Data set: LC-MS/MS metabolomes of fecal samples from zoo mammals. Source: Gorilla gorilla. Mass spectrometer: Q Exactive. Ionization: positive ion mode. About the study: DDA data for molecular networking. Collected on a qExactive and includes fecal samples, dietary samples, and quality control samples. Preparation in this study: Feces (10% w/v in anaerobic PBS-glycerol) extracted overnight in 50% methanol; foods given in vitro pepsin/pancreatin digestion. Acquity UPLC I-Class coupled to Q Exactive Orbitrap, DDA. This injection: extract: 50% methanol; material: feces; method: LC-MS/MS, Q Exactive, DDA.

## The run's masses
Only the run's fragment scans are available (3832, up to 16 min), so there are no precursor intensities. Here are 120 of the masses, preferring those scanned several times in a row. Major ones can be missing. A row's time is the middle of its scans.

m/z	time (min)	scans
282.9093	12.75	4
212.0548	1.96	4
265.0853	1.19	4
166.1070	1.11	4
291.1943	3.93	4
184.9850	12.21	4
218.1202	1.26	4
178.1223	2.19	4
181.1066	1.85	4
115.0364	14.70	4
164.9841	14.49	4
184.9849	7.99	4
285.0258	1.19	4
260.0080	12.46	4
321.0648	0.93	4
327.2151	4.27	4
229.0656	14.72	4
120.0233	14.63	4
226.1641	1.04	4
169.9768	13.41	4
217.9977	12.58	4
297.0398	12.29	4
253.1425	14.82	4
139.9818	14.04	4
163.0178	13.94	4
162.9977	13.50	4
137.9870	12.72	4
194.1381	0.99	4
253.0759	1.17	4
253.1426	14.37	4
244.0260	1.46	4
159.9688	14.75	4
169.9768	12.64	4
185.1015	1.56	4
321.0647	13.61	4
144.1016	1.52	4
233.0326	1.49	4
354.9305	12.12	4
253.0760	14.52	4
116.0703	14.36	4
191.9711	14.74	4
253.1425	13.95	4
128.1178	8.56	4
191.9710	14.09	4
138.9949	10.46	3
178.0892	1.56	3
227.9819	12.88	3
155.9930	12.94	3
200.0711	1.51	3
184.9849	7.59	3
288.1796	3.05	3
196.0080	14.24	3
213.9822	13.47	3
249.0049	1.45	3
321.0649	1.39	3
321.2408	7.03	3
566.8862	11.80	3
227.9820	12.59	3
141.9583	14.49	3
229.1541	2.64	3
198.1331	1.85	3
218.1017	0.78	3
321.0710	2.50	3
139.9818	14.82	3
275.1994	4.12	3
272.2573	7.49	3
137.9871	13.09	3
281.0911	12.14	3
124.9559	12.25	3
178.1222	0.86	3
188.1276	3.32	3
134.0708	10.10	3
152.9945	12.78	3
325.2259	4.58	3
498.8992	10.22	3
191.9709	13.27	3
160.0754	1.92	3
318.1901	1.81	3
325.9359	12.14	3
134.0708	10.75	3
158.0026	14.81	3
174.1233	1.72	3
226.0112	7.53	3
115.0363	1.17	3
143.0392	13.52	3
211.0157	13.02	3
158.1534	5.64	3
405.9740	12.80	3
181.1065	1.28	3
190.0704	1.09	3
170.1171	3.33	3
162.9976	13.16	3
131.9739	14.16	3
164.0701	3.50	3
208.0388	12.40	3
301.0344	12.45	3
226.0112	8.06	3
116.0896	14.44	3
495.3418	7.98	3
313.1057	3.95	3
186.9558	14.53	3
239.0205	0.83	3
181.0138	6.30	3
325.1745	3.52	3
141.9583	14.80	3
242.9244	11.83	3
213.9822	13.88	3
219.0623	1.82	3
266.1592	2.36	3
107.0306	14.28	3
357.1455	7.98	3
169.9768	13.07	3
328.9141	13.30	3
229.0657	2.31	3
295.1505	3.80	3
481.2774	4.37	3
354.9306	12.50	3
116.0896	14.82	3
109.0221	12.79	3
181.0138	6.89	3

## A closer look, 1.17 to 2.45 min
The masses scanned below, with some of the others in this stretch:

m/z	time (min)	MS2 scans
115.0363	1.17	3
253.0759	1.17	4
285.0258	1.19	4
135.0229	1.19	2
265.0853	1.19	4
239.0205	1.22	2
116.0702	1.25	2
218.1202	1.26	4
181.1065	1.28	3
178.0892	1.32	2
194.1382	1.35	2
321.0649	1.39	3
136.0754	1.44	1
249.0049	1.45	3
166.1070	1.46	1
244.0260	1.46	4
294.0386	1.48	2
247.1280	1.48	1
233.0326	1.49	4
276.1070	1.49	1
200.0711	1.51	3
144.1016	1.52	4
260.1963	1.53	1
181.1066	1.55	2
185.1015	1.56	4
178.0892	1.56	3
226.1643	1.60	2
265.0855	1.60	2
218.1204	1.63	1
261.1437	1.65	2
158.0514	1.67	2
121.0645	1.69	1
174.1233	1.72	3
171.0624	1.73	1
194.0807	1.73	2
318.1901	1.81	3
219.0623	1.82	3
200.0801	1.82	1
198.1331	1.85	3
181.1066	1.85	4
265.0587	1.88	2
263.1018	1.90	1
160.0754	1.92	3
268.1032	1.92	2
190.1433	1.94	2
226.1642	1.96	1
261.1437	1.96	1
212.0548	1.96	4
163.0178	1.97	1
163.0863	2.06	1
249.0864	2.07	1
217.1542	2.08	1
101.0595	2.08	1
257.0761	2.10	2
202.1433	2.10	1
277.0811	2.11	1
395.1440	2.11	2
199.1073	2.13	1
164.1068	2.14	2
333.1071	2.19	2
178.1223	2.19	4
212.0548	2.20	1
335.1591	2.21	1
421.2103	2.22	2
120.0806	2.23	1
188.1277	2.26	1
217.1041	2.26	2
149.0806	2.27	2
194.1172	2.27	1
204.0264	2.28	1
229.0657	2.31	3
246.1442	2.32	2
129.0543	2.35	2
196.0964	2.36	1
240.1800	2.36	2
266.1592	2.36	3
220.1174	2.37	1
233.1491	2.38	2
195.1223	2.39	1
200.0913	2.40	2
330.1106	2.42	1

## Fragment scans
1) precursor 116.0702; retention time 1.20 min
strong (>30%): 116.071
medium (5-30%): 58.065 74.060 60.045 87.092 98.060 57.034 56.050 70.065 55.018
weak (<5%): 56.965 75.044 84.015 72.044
Fragments: 98.060 C5H8NO+, 74.060 C3H8NO+, 60.045 C2H6NO+, 58.065 C3H8N+. Composition C5H10NO2+; not identified further. Estimated probability 1.00.

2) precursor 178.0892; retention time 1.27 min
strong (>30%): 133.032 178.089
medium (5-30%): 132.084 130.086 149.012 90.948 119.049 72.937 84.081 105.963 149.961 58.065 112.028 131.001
Assigned product ions: 133.032 C5H9O2S+, 132.084 C6H14NS+, 130.086 C6H12NO2+, 84.081 C5H10N+, 58.065 C3H8N+. Likely formula C7H15NO2S ([M+H]+, ion C7H16NO2S+). Estimated probability 0.99. Class: Carboxylic acids and derivatives.
Chance of each structure for C7H15NO2S [M+H]+:
- 2-(ethylamino)-4-methylsulfanylbutanoic acid, CCNC(CCSC)C(=O)O: 0.11
- none of these: 0.89

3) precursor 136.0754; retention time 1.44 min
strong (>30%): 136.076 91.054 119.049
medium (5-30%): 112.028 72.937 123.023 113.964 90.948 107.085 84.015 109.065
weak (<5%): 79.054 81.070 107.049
Assigned ions: 119.049 C8H7O+, 91.054 C7H7+. Composition C8H10NO+; not identified further. May be an in-source fragment. Estimated probability 1.00.

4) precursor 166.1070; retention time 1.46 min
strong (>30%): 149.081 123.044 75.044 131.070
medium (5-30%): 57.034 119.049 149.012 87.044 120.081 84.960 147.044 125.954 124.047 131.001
Assigned ions: 149.081 C6H13O4+, 75.044 C3H7O2+. Likely formula C6H12O4 ([M+NH4]+, ion C6H16NO4+). Estimated probability 0.95.
Chance of each structure for C6H12O4 [M+NH4]+:
- Glycerol 1-propanoate, CCC(=O)OCC(O)CO: 0.12
- 3-(oxiran-2-ylmethoxy)propane-1,2-diol, OCC(O)COCC1CO1: 0.11
- 2-(2-hydroxyethyl)-1,3-dioxan-5-ol, OCCC1OCC(O)CO1: 0.07
- [5-(hydroxymethyl)-1,4-dioxan-2-yl]methanol, OCC1COC(CO)CO1: 0.05
- none of these: 0.65

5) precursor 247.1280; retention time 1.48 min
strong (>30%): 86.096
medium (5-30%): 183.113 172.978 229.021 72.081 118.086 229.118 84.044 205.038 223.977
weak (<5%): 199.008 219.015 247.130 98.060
Peaks explained: 183.113 C9H15N2O2+, 86.096 C5H12N+, 72.081 C4H10N+. Likely formula C10H18N2O5 ([M+H]+, ion C10H19N2O5+). Estimated probability 0.96. Class: Carboxylic acids and derivatives.
Chance of each structure for C10H18N2O5 [M+H]+:
- Ile-Asp, CCC(C)C(N)C(=O)NC(CC(=O)O)C(=O)O: 0.14
- Leu-Asp, CC(C)CC(N)C(=O)NC(CC(=O)O)C(=O)O: 0.12
- Asp-Ile, CCC(C)C(NC(=O)C(N)CC(=O)O)C(=O)O: 0.03
- none of these: 0.71

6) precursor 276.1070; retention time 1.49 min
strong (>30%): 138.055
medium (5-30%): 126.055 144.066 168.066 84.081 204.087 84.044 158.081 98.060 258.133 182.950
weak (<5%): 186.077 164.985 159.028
Fragments: 144.066 C6H10NO3+, 138.055 C7H8NO2+, 126.055 C6H8NO2+. Composition C11H18NO7+; not identified further. Estimated probability 1.00. Class: Organooxygen compounds.

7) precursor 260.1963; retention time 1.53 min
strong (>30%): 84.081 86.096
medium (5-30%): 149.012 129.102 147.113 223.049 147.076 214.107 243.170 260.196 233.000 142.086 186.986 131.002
Assigned ions: 243.170 C12H23N2O3+, 147.113 C6H15N2O2+, 147.076 C5H11N2O3+, 129.102 C6H13N2O+, 86.096 C5H12N+, 84.081 C5H10N+. Tentative: Lysyl-Isoleucine (C12H25N3O3, [M+H]+), CCC(C)C(NC(=O)C(N)CCCCN)C(=O)O, or a close isomer. Class: Organic acids and derivatives > Carboxylic acids and derivatives.

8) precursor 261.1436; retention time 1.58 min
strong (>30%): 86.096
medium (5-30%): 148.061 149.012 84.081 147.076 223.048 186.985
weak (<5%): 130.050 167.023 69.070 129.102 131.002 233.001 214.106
Diagnostic: 86.096 leucine/isoleucine immonium. Level 3: C11H20N2O5 | [M+H]+ | Leu-Glu or isomer | CC(C)CC(N)C(=O)NC(CCC(=O)O)C(=O)O. Belongs to Carboxylic acids and derivatives.

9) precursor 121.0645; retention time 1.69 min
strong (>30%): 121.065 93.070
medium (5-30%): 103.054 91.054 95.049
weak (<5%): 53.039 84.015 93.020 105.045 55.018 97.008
Composition C8H9O+; not identified further. Estimated probability 1.00.

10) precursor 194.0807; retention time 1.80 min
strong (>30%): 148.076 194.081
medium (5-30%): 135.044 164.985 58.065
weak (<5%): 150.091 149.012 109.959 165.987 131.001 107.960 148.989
Peaks explained: 148.076 C9H10NO+, 135.044 C8H7O2+. Composition C10H12NO3+; not identified further. Estimated probability 0.99.

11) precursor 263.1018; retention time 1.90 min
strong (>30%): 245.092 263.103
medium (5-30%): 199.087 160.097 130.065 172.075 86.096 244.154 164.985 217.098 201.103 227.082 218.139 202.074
Assigned ions: 245.092 C13H13N2O3+, 199.087 C12H11N2O+. Likely formula C13H14N2O4 ([M+H]+, ion C13H15N2O4+). Estimated probability 0.93.
Chance of each structure for C13H14N2O4 [M+H]+:
- O=C(O)C1Cc2c([nH]c3ccccc23)C(C(O)O)N1: 0.21
- none of these: 0.79

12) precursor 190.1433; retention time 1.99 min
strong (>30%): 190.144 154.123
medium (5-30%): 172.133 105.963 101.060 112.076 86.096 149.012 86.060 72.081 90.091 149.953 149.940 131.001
Assigned ions: 172.133 C9H18NO2+, 154.123 C9H16NO+, 101.060 C5H9O2+. Likely formula C9H19NO3 ([M+H]+, ion C9H20NO3+). Estimated probability 0.99.

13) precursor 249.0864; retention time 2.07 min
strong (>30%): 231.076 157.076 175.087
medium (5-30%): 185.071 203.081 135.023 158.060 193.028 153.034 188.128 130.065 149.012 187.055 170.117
Fragments: 231.076 C12H11N2O3+, 175.087 C10H11N2O+, 157.076 C10H9N2+. Best ion formula, uncertain: C12H13N2O4+. Estimated probability 0.67.

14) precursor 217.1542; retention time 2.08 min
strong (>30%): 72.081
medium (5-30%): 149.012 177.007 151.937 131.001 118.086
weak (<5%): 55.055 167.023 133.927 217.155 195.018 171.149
Assigned ions: 118.086 C5H12NO2+, 72.081 C4H10N+, 55.055 C4H7+. Likely formula C10H20N2O3 ([M+H]+, ion C10H21N2O3+). Estimated probability 0.99. Class: Carboxylic acids and derivatives.

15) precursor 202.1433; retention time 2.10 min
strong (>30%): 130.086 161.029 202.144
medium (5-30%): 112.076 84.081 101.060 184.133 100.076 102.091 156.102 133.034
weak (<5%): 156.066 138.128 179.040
Composition C10H20NO3+; not identified further. Estimated probability 1.00.

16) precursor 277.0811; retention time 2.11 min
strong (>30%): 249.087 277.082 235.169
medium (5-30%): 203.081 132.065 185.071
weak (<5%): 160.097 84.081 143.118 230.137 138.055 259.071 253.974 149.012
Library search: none. No formula scored well. Neutral losses: CO to 249.087, C2H2O3 to 203.081. Small ions: 132.065 C5H10NO3+.

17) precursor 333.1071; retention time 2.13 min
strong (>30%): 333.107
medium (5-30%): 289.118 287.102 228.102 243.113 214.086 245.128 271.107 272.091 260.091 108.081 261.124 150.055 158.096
Fragments: 289.118 C15H17N2O4+, 287.102 C15H15N2O4+, 228.102 C14H14NO2+. Best ion formula, uncertain: C16H17N2O6+. Estimated probability 0.53.

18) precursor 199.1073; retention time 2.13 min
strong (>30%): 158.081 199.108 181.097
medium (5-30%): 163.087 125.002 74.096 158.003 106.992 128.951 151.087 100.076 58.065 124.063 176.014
Best ion formula, uncertain: C9H15N2O3+. Estimated probability 0.77.

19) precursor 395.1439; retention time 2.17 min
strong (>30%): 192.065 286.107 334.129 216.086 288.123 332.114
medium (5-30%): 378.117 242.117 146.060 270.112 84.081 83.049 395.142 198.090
Assigned ions: 378.117 C18H20NO8+, 334.129 C17H20NO6+, 288.123 C16H18NO4+, 286.107 C16H16NO4+, 216.086 C9H14NO5+, 192.065 C10H10NO3+. Best ion formula, uncertain: C18H23N2O8+. Estimated probability 0.60.

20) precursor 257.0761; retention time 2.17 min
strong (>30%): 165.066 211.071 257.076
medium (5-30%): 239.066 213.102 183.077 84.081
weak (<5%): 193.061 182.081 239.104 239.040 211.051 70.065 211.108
Fragments: 239.066 C10H11N2O5+, 211.071 C9H11N2O4+, 183.077 C8H11N2O3+, 165.066 C8H9N2O2+. Likely formula C10H12N2O6 ([M+H]+, ion C10H13N2O6+). Estimated probability 0.90.

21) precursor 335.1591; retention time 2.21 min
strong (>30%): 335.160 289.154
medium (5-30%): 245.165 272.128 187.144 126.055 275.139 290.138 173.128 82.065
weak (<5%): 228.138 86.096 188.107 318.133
Assigned ions: 289.154 C16H21N2O3+, 272.128 C16H18NO3+, 245.165 C15H21N2O+. Likely formula C17H22N2O5 ([M+H]+, ion C17H23N2O5+). Estimated probability 0.82.

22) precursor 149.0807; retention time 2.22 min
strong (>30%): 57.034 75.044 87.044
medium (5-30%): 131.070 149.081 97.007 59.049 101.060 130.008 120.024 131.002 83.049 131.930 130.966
Fragments: 131.070 C6H11O3+, 101.060 C5H9O2+, 87.044 C4H7O2+, 75.044 C3H7O2+, 59.049 C3H7O+, 57.034 C3H5O+. Composition C6H13O4+; not identified further. Estimated probability 0.99.

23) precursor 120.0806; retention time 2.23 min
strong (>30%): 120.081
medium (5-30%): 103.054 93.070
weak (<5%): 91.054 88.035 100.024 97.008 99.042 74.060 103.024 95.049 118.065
Fragment formulas: 103.054 C8H7+, 93.070 C7H9+. Composition C8H10N+; not identified further. Estimated probability 1.00.

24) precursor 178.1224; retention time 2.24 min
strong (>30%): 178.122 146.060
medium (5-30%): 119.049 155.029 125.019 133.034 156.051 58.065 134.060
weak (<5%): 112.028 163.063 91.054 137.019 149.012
Assigned product ions: 119.049 C8H7O+, 58.065 C3H8N+. Best ion formula, uncertain: C11H16NO+.

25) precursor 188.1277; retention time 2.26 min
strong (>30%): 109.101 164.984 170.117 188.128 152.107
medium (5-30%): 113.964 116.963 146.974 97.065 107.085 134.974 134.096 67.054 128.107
Peaks explained: 170.117 C9H16NO2+, 152.107 C9H14NO+, 109.101 C8H13+. Composition C9H18NO3+; not identified further. Estimated probability 0.90.
Chance of each structure for C9H17NO3 [M+H]+:
- 8-amino-7-oxononanoic acid, CC(N)C(=O)CCCCCC(=O)O: 0.15
- none of these: 0.85

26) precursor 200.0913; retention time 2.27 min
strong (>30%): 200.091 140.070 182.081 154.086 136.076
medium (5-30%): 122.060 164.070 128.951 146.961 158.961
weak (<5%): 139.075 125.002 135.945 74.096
Fragments: 182.081 C9H12NO3+, 164.070 C9H10NO2+, 154.086 C8H12NO2+, 140.070 C7H10NO2+, 136.076 C8H10NO+, 122.060 C7H8NO+. Composition C9H14NO4+; not identified further. Estimated probability 0.96.

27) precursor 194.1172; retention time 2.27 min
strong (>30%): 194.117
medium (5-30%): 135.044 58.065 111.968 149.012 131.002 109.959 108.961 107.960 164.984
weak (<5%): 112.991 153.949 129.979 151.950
Assigned ions: 135.044 C8H7O2+, 58.065 C3H8N+. Best ion formula, uncertain: C11H16NO2+.

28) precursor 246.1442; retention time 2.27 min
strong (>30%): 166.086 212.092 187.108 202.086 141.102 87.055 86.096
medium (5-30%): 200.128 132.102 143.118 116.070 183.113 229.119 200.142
Peaks explained: 187.108 C8H15N2O3+, 166.086 C9H12NO2+. Likely formula C10H19N3O4 ([M+H]+, ion C10H20N3O4+). Estimated probability 0.96. Class: Carboxylic acids and derivatives.
Chance of each structure for C10H19N3O4 [M+H]+:
- Asparaginyl-Isoleucine, CCC(C)C(NC(=O)C(N)CC(N)=O)C(=O)O: 0.11
- Asn-Leu, CC(C)CC(NC(=O)C(N)CC(N)=O)C(=O)O: 0.05
- none of these: 0.84

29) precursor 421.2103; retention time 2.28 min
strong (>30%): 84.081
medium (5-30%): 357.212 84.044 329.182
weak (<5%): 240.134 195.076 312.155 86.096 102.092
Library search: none. Tentative formulas, best first: C17H33N4O6S+, score 0.20. Small ions: 84.081 C5H10N+, 84.044 C4H6NO+. Often a marker: 84.081 (lysine or pipecolate immonium); isomers are possible.

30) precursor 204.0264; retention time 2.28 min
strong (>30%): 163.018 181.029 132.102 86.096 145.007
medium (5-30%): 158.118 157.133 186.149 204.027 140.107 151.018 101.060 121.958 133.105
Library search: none. No formula scored well.

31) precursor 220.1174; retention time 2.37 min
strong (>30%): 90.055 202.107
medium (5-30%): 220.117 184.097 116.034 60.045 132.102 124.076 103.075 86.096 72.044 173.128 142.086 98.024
The precursor loses H2O (water) to 202.107, H4O2 (two waters) to 184.097. C9H17NO5, seen as [M+H]+. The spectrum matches pantothenic acid, CC(C)(CO)C(O)C(=O)NCCC(=O)O (MSI level 2). (Organooxygen compounds)

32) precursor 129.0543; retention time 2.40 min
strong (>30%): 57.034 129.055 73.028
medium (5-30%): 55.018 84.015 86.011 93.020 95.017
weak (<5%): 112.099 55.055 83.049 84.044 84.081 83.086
Fragments: 83.049 C5H7O+, 73.028 C3H5O2+, 57.034 C3H5O+, 55.055 C4H7+, 55.018 C3H3O+. Composition C6H9O3+; not identified further. Estimated probability 0.99.

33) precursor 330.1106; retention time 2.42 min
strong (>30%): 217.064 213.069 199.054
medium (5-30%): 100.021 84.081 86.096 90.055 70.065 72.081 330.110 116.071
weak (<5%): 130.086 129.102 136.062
Fragment formulas: 217.064 C8H13N2O3S+, 213.069 C9H13N2O2S+. Likely formula C13H19N3O5S ([M+H]+, ion C13H20N3O5S+). Estimated probability 0.74.

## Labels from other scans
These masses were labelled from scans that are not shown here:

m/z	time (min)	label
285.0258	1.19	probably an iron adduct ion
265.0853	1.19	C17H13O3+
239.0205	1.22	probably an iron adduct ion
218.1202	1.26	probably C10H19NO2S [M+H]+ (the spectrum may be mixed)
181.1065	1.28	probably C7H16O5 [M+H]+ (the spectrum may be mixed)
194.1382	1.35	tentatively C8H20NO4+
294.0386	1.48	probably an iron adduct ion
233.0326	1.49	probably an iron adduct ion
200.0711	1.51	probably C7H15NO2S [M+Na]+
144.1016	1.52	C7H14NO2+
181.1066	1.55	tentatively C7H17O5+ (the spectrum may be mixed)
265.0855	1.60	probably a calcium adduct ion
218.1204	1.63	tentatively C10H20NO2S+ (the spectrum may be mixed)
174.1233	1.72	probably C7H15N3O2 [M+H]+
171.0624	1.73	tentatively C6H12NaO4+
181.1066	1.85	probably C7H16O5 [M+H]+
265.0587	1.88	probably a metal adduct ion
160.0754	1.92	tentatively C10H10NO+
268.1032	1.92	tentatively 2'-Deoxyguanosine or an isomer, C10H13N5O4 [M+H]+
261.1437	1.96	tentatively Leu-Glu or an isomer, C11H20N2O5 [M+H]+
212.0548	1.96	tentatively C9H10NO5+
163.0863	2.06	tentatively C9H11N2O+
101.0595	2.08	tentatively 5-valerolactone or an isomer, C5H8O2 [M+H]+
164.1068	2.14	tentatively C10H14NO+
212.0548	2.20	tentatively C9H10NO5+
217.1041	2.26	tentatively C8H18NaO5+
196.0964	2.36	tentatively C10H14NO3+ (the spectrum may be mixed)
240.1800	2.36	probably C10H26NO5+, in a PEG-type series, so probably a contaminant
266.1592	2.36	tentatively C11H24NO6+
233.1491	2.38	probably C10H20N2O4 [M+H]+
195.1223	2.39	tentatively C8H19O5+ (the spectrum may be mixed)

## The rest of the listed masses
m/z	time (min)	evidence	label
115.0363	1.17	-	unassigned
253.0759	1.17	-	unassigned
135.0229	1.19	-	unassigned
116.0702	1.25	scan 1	C5H10NO2+
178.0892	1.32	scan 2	probably C7H15NO2S [M+H]+
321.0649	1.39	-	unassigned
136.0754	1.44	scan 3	C8H10NO+
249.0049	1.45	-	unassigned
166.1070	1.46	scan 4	probably C6H12O4 [M+NH4]+
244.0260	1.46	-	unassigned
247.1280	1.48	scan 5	probably C10H18N2O5 [M+H]+
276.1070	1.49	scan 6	C11H18NO7+
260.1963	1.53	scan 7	tentatively Lysyl-Isoleucine or an isomer, C12H25N3O3 [M+H]+
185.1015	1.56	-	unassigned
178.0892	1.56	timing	probably [M+H]+ of the molecule that gives 200.0711 (C7H15NO2S)
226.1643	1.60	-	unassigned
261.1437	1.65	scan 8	tentatively Leu-Glu or an isomer, C11H20N2O5 [M+H]+
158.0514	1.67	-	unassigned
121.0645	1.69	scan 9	C8H9O+
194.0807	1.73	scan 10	C10H12NO3+
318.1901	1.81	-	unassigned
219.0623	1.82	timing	probably [M+K]+ of the molecule that gives 181.1066 (C7H16O5)
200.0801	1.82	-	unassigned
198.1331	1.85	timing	probably [M+NH4]+ of the molecule that gives 181.1066 (C7H16O5)
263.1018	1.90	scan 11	probably C13H14N2O4 [M+H]+
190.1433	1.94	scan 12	probably C9H19NO3 [M+H]+
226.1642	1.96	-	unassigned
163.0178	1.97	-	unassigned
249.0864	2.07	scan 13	tentatively C12H13N2O4+
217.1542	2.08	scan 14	probably C10H20N2O3 [M+H]+
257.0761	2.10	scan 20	probably C10H12N2O6 [M+H]+
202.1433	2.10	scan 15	C10H20NO3+
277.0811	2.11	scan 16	unassigned
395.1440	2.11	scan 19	tentatively C18H23N2O8+
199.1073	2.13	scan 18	tentatively C9H15N2O3+
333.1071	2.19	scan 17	tentatively C16H17N2O6+
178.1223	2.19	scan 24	tentatively C11H16NO+
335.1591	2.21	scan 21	probably C17H22N2O5 [M+H]+
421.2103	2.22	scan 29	unassigned
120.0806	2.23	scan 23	C8H10N+
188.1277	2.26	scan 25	C9H18NO3+
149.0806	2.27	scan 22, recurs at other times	C6H13O4+ (perhaps background, or a peak's tail)
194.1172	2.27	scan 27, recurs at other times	tentatively C11H16NO2+ (perhaps background, or a peak's tail)
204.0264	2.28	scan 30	unassigned
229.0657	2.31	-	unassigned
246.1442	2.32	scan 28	probably C10H19N3O4 [M+H]+
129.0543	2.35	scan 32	C6H9O3+
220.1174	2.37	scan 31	putatively pantothenic acid, C9H17NO5 [M+H]+
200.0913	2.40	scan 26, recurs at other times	C9H14NO4+ (perhaps background, or a peak's tail)
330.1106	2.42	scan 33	probably C13H19N3O5S [M+H]+

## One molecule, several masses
- At 1.51 min, 2 masses probably come from one molecule, C7H15NO2S: 200.0711 [M+Na]+ and 178.0892 [M+H]+.
- At 1.85 min, 3 masses probably come from one molecule, C7H16O5: 181.1066 [M+H]+, 198.1331 [M+NH4]+ and 219.0623 [M+K]+.